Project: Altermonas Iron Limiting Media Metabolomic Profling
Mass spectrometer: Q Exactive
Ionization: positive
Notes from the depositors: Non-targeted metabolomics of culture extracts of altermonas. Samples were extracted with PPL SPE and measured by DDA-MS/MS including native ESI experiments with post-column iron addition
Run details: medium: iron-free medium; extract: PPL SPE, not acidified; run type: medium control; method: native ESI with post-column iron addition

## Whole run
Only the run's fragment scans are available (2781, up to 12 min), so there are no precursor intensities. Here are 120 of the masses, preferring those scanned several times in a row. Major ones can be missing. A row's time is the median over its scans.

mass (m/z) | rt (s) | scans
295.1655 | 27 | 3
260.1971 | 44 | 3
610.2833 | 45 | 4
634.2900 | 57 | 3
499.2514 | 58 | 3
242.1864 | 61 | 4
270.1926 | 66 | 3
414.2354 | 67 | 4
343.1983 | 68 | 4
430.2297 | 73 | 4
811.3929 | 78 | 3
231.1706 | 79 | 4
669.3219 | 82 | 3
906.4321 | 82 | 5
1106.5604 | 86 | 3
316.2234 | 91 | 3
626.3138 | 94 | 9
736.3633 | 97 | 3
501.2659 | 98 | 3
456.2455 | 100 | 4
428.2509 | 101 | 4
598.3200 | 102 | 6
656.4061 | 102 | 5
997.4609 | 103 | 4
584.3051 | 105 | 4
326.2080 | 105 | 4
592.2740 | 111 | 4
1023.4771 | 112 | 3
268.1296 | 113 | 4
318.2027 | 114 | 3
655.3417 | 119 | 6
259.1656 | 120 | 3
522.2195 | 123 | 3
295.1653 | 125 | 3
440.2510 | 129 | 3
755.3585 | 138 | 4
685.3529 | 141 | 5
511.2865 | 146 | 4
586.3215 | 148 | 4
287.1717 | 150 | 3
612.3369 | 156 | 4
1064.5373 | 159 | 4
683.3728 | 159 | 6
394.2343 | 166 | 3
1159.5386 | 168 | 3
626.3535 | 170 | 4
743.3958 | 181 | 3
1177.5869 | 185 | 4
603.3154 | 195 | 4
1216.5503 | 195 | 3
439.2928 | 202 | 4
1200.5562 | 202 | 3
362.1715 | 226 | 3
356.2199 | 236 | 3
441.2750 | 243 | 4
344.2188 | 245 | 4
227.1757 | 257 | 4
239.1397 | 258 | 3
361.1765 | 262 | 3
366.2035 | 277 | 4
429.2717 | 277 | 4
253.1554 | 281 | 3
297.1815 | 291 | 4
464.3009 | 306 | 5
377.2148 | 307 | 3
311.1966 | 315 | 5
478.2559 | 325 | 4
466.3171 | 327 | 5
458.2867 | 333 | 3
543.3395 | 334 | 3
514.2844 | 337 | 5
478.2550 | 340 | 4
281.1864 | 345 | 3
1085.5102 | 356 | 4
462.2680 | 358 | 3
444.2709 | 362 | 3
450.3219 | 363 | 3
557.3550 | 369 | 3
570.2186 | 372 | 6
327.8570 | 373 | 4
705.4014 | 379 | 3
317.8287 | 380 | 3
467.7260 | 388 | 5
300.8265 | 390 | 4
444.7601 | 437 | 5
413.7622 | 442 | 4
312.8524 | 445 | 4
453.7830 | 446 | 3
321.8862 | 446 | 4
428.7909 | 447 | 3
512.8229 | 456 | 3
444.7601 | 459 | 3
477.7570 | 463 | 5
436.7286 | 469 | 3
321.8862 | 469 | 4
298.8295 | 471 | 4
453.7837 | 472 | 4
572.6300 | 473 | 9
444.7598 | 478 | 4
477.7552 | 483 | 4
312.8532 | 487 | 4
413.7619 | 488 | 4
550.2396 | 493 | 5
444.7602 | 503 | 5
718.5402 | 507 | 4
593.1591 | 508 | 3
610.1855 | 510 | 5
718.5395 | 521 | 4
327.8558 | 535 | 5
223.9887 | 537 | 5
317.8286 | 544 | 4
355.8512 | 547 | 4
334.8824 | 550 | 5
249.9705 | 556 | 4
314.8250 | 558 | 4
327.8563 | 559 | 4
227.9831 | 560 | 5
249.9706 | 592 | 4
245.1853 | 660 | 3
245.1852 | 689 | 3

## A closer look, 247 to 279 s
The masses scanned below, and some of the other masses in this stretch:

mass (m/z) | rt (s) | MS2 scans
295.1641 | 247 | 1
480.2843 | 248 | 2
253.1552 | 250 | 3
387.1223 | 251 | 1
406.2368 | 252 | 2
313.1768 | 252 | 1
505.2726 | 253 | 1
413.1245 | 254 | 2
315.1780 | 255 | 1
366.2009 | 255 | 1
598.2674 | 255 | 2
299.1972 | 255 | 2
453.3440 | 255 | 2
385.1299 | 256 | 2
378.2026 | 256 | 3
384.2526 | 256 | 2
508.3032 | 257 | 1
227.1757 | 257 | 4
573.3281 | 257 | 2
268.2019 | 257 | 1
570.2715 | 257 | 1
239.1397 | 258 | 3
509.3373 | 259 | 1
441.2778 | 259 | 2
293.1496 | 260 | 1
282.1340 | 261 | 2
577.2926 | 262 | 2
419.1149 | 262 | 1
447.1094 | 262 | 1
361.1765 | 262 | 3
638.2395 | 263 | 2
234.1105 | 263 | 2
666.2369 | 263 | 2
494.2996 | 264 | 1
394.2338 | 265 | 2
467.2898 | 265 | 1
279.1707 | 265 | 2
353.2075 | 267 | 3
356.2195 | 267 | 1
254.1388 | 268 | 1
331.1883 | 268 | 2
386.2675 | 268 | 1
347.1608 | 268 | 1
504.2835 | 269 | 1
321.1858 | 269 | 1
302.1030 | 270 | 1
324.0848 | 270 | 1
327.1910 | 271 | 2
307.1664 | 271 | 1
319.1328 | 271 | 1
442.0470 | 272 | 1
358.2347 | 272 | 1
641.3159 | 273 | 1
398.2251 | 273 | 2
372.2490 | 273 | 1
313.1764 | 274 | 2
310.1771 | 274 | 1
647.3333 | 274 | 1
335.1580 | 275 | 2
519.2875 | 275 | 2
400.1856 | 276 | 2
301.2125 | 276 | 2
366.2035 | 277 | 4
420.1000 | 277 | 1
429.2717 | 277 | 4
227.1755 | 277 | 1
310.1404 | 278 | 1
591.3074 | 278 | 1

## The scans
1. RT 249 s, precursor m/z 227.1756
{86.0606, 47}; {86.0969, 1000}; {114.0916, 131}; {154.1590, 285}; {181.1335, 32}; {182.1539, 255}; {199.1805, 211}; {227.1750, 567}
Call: Tentatively Cyclo(L-leucyl-leucyl), CC(C)CC1NC(=O)C(CC(C)C)NC1=O or a related isomer (C12H22N2O2, [M+H]+). Likely class: Carboxylic acids and derivatives.
Possible structures for C12H22N2O2 [M+H]+ (probability): 0.49 Cyclo(L-leucyl-leucyl), CC(C)CC1NC(=O)C(CC(C)C)NC1=O; 0.04 Cyclo-(Leu-Ile), CCC(C)C1N=C(O)C(CC(C)C)N=C1O; 0.47 none of these
Peaks: 86.0606 C4H8NO+; 86.0969 C5H12N+; 114.0916 C6H12NO+; 154.1590 C10H20N+; 182.1539 C11H20NO+; 199.1805 C11H23N2O+; 227.1750 C12H23N2O2+ precursor

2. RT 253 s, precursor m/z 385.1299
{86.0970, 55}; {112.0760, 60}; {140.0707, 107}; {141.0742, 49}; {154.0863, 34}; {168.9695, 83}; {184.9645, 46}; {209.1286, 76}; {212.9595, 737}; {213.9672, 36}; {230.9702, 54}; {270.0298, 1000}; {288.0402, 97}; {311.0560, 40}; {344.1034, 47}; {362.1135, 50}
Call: Small ions: 140.0707 C7H10NO2+, 112.0760 C6H10NO+, 86.0970 C5H12N+. Formula: undetermined. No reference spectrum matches.

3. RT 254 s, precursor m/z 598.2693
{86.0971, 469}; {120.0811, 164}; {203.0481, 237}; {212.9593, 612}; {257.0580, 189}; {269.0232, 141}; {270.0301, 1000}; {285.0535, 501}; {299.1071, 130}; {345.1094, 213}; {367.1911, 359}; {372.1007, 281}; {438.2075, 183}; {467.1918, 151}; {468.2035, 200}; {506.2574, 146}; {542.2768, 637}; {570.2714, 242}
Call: Small ions: 120.0811 C8H10N+, 86.0971 C5H12N+. Often a marker: 120.0811 (phenylalanine immonium), 86.0971 (leucine or isoleucine immonium); isomers are possible. Formula: undetermined. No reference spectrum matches.

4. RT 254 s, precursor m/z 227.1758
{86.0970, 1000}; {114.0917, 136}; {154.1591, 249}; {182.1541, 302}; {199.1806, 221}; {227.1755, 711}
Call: Tentatively Cyclo(L-leucyl-leucyl), CC(C)CC1NC(=O)C(CC(C)C)NC1=O or a related isomer (C12H22N2O2, [M+H]+). Likely class: Carboxylic acids and derivatives.
Possible structures for C12H22N2O2 [M+H]+ (probability): 0.50 Cyclo(L-leucyl-leucyl), CC(C)CC1NC(=O)C(CC(C)C)NC1=O; 0.04 Cyclo-(Leu-Ile), CCC(C)C1N=C(O)C(CC(C)C)N=C1O; 0.46 none of these
Peaks: 86.0970 C5H12N+; 114.0917 C6H12NO+; 154.1591 C10H20N+; 182.1541 C11H20NO+; 199.1806 C11H23N2O+; 227.1755 C12H23N2O2+ precursor

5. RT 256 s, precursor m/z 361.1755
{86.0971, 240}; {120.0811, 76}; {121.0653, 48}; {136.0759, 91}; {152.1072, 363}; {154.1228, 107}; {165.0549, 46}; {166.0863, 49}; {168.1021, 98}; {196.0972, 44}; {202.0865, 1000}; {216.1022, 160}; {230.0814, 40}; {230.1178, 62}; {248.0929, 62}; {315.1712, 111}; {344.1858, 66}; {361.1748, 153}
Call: Tentative composition C19H25N2O5+.
Peaks: 86.0971 C5H12N+; 120.0811 C8H10N+; 121.0653 C8H9O+; 136.0759 C8H10NO+; 152.1072 C9H14NO+; 154.1228 C9H16NO+; 165.0549 C9H9O3+; 166.0863 C9H12NO2+; 168.1021 C9H14NO2+; 196.0972 C10H14NO3+; 202.0865 C12H12NO2+; 216.1022 C13H14NO2+; 230.1178 C14H16NO2+; 248.0929 C13H14NO4+; 315.1712 C18H23N2O3+; 361.1748 C19H25N2O5+ precursor

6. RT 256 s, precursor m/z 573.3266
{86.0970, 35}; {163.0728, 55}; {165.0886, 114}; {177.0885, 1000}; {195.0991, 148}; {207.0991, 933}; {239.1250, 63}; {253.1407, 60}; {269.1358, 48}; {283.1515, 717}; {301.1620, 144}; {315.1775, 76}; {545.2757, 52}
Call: Formula: undetermined. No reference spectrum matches.

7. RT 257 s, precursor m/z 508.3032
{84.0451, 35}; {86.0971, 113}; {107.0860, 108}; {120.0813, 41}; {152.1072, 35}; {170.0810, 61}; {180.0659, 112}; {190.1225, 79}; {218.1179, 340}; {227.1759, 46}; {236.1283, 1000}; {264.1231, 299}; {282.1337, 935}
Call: Small ions: 107.0860 C8H11+, 86.0971 C5H12N+. Candidate ion formulas, none certain: C26H42N3O7+ 0.15. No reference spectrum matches.

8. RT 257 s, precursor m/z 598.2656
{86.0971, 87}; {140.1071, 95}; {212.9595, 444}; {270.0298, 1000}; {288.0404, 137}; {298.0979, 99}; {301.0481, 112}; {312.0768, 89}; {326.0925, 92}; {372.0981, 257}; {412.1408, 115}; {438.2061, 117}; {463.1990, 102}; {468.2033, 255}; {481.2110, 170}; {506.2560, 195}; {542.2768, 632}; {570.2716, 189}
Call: Neutral losses: CO to 570.2716. Small ions: 140.1071 C8H14NO+, 86.0971 C5H12N+. Formula: undetermined. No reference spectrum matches.

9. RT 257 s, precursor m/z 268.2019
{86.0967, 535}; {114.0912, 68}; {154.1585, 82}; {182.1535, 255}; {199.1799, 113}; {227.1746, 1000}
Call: Tentative composition C14H26N3O2+. This ion alone may not settle the call.
Peaks: 86.0967 C5H12N+; 114.0912 C6H12NO+; 154.1585 C10H20N+; 182.1535 C11H20NO+; 199.1799 C11H23N2O+; 227.1746 C12H23N2O2+

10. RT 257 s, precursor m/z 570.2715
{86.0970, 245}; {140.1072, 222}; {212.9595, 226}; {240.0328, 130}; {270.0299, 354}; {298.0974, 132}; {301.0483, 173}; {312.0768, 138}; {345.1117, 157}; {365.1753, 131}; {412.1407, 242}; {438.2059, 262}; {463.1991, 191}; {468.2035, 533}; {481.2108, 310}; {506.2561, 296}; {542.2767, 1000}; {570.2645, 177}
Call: Neutral losses: CO to 542.2767, CH2O2 + H2O to 506.2561. Small ions: 140.1072 C8H14NO+, 86.0970 C5H12N+. Often a marker: 86.0970 (leucine or isoleucine immonium); isomers are possible. Formula: undetermined. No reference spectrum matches.

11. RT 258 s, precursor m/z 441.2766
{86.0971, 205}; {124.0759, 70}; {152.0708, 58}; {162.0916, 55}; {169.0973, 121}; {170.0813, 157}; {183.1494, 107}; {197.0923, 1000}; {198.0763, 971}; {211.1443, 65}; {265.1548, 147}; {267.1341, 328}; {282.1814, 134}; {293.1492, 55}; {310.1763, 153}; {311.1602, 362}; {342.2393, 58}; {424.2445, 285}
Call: Small ions: 152.0708 C8H10NO2+, 124.0759 C7H10NO+, 86.0971 C5H12N+. Often a marker: 86.0971 (leucine or isoleucine immonium); isomers are possible. Formula: undetermined. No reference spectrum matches.

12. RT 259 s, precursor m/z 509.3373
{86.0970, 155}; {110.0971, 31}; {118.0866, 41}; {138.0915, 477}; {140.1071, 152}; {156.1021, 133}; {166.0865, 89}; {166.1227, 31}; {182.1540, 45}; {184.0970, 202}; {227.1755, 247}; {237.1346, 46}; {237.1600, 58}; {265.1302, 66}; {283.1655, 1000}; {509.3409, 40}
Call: Small ions: 156.1021 C8H14NO2+, 140.1071 C8H14NO+, 138.0915 C8H12NO+, 86.0970 C5H12N+. Often a marker: 86.0970 (leucine or isoleucine immonium); isomers are possible. Candidate ion formulas, none certain: C31H45N2O4+ 0.40. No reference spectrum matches.

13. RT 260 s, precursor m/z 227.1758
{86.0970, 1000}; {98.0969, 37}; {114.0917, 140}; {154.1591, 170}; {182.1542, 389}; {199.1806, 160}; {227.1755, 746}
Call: Tentatively Cyclo(L-leucyl-leucyl), CC(C)CC1NC(=O)C(CC(C)C)NC1=O or a related isomer (C12H22N2O2, [M+H]+). Likely class: Carboxylic acids and derivatives.
Possible structures for C12H22N2O2 [M+H]+ (probability): 0.49 Cyclo(L-leucyl-leucyl), CC(C)CC1NC(=O)C(CC(C)C)NC1=O; 0.04 Cyclo-(Leu-Ile), CCC(C)C1N=C(O)C(CC(C)C)N=C1O; 0.47 none of these
Peaks: 86.0970 C5H12N+; 114.0917 C6H12NO+; 154.1591 C10H20N+; 182.1542 C11H20NO+; 199.1806 C11H23N2O+; 227.1755 C12H23N2O2+ precursor

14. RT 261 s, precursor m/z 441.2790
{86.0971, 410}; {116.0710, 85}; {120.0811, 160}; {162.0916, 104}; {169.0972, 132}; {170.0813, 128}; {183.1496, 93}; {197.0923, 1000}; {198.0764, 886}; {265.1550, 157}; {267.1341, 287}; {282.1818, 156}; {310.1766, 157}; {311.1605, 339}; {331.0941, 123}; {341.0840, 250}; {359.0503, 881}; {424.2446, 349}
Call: Small ions: 170.0813 C8H12NO3+, 120.0811 C8H10N+, 116.0710 C5H10NO2+, 86.0971 C5H12N+. Often a marker: 120.0811 (phenylalanine immonium), 86.0971 (leucine or isoleucine immonium); isomers are possible. Formula: undetermined. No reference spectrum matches.

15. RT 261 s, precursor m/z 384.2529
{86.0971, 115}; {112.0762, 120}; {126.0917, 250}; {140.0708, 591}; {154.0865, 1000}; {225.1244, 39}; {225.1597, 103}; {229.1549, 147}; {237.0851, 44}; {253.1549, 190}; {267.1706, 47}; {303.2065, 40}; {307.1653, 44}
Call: Candidate ion formulas, none certain: C24H34NO3+ 0.90. If right, neutral C24H33NO3, [M+H]+. Assuming C24H34NO3+: fragments: 154.0865 C8H12NO2+, 140.0708 C7H10NO2+, 126.0917 C7H12NO+, 112.0762 C6H10NO+, 86.0971 C5H12N+. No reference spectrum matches.

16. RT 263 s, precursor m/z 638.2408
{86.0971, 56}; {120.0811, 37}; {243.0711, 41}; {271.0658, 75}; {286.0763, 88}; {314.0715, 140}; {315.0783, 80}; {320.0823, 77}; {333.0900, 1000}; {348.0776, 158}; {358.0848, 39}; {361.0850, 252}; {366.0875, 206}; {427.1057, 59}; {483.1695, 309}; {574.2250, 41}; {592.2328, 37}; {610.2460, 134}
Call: Neutral losses: CO to 610.2460. Candidate ion formulas, none certain: C25H40N3O16+ 0.75. If right, neutral C25H39N3O16, [M+H]+. Assuming C25H40N3O16+: assigned ions: 610.2460 C24H40N3O15+, 574.2250 C24H36N3O13+, 427.1057 C10H23N2O16+, 366.0875 C9H20NO14+, 315.0783 C19H11N2O3+, 286.0763 C8H16NO10+, 271.0658 C8H15O10+, 243.0711 C7H15O9+, 86.0971 C5H12N+. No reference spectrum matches.

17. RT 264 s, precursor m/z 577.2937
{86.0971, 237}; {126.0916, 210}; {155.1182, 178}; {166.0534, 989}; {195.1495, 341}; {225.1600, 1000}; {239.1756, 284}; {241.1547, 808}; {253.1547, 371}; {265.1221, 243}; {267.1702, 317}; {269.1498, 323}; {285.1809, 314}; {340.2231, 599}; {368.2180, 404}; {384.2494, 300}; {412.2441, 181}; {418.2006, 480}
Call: Small ions: 155.1182 C8H15N2O+, 126.0916 C7H12NO+, 86.0971 C5H12N+. Often a marker: 86.0971 (leucine or isoleucine immonium); isomers are possible. Formula: undetermined. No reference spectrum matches.

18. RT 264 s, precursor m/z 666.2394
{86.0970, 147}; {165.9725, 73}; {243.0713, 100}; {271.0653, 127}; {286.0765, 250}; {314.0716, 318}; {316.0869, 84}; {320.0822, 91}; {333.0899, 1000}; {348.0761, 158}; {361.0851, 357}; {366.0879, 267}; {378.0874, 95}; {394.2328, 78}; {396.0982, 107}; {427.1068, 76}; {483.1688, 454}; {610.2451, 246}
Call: Small ions: 86.0970 C5H12N+. Candidate ion formulas, none certain: C29H41NNaO15+ 0.15. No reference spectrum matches.

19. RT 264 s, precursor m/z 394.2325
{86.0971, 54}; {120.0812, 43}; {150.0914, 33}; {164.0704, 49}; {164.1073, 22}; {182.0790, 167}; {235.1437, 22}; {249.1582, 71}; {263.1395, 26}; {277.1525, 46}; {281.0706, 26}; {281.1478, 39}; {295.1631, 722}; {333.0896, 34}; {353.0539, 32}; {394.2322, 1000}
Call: Tentative composition C18H33N3NaO5+.
Peaks: 86.0971 C5H12N+; 120.0812 C8H10N+; 150.0914 C9H12NO+; 164.0704 C9H10NO2+; 182.0790 C7H13NNaO3+; 249.1582 C12H22N2NaO2+; 277.1525 C13H22N2NaO3+; 281.1478 C12H22N2NaO4+; 295.1631 C13H24N2NaO4+; 394.2322 C18H33N3NaO5+ precursor

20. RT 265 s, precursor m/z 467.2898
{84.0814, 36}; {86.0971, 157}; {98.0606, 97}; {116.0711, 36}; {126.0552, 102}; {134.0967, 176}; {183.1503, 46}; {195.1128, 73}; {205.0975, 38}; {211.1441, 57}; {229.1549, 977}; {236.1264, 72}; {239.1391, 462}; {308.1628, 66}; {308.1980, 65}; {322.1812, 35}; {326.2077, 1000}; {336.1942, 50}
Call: Small ions: 134.0967 C9H12N+, 126.0552 C6H8NO2+, 98.0606 C5H8NO+, 86.0971 C5H12N+. Often a marker: 86.0971 (leucine or isoleucine immonium); isomers are possible. Formula: undetermined. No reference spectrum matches.

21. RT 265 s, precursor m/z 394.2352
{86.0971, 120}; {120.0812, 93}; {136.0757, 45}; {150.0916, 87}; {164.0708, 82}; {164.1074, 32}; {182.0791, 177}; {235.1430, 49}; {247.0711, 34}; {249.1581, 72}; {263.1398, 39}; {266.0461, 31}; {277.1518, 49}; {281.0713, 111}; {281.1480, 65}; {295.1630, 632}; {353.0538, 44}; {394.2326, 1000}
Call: Small ions: 164.1074 C10H14NO+, 150.0916 C9H12NO+, 120.0812 C8H10N+, 86.0971 C5H12N+. Often a marker: 86.0971 (leucine or isoleucine immonium); isomers are possible. Formula: undetermined. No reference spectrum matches.

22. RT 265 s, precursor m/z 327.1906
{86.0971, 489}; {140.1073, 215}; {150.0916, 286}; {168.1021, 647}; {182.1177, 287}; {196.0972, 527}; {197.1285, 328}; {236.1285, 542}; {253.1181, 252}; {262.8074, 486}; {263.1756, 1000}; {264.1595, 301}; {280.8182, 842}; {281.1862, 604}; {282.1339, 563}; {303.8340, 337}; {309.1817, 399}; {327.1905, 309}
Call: Tentative composition C16H27N2O5+. A better scan would help confirm this.
Peaks: 86.0971 C5H12N+; 140.1073 C8H14NO+; 150.0916 C9H12NO+; 168.1021 C9H14NO2+; 182.1177 C10H16NO2+; 196.0972 C10H14NO3+; 197.1285 C10H17N2O2+; 236.1285 C13H18NO3+; 253.1181 C12H17N2O4+; 263.1756 C15H23N2O2+; 264.1595 C15H22NO3+; 281.1862 C15H25N2O3+; 282.1339 C14H20NO5+; 309.1817 C16H25N2O4+; 327.1905 C16H27N2O5+ precursor

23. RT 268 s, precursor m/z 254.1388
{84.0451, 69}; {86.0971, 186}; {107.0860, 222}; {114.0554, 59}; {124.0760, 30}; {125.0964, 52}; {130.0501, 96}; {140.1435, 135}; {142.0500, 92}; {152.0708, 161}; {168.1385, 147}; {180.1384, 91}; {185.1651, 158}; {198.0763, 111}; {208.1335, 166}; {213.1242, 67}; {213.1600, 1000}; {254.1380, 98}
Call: Neutral losses: CH2O2 to 208.1335, C4H8 to 198.0763, C3H2O3 to 168.1385. Small ions: 168.1385 C10H18NO+, 152.0708 C8H10NO2+, 142.0500 C6H8NO3+, 140.1435 C9H18N+, 130.0501 C5H8NO3+, 125.0964 C8H13O+, 114.0554 C5H8NO2+, 107.0860 C8H11+, 86.0971 C5H12N+, 84.0451 C4H6NO+. Often a marker: 86.0971 (leucine or isoleucine immonium); isomers are possible. Formula: undetermined. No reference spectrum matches.

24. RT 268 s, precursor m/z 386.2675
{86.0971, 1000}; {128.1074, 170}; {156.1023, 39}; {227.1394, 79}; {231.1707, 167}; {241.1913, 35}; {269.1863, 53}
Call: Small ions: 128.1074 C7H14NO+, 86.0971 C5H12N+. Often a marker: 86.0971 (leucine or isoleucine immonium); isomers are possible. Candidate ion formulas, none certain: C24H36NO3+ 0.18. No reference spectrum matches. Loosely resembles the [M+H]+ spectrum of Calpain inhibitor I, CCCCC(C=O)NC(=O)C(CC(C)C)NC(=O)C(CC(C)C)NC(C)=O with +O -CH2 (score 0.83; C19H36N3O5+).

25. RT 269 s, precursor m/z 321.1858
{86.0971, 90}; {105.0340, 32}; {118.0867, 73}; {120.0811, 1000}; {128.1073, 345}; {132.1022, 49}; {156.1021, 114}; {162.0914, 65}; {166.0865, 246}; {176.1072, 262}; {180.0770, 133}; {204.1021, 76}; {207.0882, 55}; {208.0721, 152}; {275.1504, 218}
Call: Small ions: 156.1021 C8H14NO2+, 128.1073 C7H14NO+, 120.0811 C8H10N+, 118.0867 C5H12NO2+, 86.0971 C5H12N+. Often a marker: 120.0811 (phenylalanine immonium); isomers are possible. Formula: undetermined. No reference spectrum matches.

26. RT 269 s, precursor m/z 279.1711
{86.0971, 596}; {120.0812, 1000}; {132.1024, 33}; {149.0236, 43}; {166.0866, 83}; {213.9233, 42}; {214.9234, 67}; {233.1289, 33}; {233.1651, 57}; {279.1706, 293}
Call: Tentatively H-Phe-Leu-OH, CC(C)CC(NC(=O)C(N)Cc1ccccc1)C(=O)O or a related isomer (C15H22N2O3, [M+H]+). Likely class: Carboxylic acids and derivatives.
Peaks: 86.0971 C5H12N+; 120.0812 C8H10N+; 149.0236 C8H5O3+; 166.0866 C9H12NO2+; 233.1651 C14H21N2O+; 279.1706 C15H23N2O3+ precursor

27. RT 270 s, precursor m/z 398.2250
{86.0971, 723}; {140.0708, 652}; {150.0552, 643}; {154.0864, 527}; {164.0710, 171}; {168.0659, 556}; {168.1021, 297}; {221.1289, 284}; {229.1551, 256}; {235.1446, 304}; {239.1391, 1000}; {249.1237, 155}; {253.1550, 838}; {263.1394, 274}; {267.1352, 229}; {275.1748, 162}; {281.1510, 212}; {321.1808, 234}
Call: Small ions: 168.0659 C8H10NO3+, 154.0864 C8H12NO2+, 140.0708 C7H10NO2+, 86.0971 C5H12N+. Often a marker: 86.0971 (leucine or isoleucine immonium); isomers are possible. Formula: undetermined. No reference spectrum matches.

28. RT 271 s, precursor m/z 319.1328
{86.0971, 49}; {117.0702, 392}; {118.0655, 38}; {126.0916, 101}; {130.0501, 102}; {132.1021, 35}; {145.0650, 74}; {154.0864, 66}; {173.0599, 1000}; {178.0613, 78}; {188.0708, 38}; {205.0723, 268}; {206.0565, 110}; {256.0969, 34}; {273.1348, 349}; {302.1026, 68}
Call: Small ions: 154.0864 C8H12NO2+, 130.0501 C5H8NO3+, 126.0916 C7H12NO+, 117.0702 C9H9+. Formula: undetermined. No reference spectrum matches.

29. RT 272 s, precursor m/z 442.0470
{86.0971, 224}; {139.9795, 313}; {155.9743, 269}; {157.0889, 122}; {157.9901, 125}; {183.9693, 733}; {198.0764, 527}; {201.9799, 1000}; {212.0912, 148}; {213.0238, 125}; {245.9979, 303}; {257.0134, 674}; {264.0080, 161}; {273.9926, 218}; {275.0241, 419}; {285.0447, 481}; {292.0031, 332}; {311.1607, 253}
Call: Small ions: 86.0971 C5H12N+. Often a marker: 86.0971 (leucine or isoleucine immonium); isomers are possible. Formula: undetermined. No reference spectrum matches.

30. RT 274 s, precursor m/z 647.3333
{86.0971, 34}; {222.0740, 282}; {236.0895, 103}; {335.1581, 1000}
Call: Candidate ion formulas, none certain: C37H47N2O8+ 0.12. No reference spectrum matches.

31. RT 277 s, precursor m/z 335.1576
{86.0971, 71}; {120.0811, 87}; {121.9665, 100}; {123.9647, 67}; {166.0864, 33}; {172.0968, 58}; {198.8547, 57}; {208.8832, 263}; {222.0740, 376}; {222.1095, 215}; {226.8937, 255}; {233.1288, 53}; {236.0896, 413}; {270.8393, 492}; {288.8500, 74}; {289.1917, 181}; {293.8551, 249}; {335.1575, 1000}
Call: Ion formula C15H24N2NaO5+; adduct and structure open. A better scan would help confirm this.

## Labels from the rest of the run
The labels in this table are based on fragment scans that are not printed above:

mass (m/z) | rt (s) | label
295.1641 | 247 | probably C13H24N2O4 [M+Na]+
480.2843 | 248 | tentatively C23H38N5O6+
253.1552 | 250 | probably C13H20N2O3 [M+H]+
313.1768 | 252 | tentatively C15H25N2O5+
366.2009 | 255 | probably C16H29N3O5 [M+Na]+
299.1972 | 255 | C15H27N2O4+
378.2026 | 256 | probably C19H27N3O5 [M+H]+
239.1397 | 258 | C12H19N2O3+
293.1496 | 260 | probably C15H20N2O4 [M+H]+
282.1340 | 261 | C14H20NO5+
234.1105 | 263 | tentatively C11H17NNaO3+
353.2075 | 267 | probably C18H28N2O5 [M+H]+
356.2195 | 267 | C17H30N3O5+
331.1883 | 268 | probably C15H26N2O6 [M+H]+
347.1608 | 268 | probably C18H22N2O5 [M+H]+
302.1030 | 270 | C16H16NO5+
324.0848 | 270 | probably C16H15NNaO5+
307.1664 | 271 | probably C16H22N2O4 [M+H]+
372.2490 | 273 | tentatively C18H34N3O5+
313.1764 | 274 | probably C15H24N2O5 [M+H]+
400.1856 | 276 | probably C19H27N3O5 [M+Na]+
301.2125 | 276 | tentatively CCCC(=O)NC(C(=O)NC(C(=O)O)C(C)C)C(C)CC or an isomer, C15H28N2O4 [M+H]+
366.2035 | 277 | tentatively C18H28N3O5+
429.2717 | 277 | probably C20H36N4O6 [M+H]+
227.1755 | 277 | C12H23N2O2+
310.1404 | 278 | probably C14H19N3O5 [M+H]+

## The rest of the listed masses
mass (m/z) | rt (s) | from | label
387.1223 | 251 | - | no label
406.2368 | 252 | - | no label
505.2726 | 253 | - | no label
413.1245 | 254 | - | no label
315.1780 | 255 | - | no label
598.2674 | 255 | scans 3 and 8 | no label
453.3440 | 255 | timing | probably [2M+H]+ of the molecule that gives 227.1757 (tentatively Cyclo(L-leucyl-leucyl) or an isomer)
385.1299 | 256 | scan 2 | no label
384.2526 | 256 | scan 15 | no label
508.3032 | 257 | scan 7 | no label
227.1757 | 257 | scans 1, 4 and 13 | tentatively Cyclo(L-leucyl-leucyl) or an isomer, C12H22N2O2 [M+H]+
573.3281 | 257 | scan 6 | no label
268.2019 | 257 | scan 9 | tentatively C14H26N3O2+
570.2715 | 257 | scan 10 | no label
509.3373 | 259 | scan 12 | no label
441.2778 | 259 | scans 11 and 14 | no label
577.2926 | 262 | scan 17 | no label
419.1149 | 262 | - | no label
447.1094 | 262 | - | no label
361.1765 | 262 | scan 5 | tentatively C19H25N2O5+
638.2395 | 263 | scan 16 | no label
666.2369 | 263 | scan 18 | no label
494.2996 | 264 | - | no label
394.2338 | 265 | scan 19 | tentatively C18H33N3NaO5+
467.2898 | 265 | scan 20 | no label
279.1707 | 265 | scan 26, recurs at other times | tentatively H-Phe-Leu-OH or an isomer, C15H22N2O3 [M+H]+ (perhaps background, or a peak's tail)
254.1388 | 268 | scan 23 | no label
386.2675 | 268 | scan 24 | no label
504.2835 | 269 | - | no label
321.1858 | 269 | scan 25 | no label
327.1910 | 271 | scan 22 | tentatively C16H27N2O5+
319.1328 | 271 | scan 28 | no label
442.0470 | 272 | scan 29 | no label
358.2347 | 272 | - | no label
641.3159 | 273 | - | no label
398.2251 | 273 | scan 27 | no label
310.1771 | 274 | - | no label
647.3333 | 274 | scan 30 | no label
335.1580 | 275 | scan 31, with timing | probably [M+Na]+ of the molecule that gives 313.1764 (C15H24N2O5)
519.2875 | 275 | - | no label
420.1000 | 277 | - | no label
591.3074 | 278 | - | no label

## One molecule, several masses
- At 257 s, 2 masses probably come from one molecule, tentatively Cyclo(L-leucyl-leucyl) or an isomer (C12H22N2O2): 227.1757 [M+H]+ and 453.3440 [2M+H]+.
- At 274 s, 2 masses probably come from one molecule, C15H24N2O5: 313.1764 [M+H]+ and 335.1580 [M+Na]+.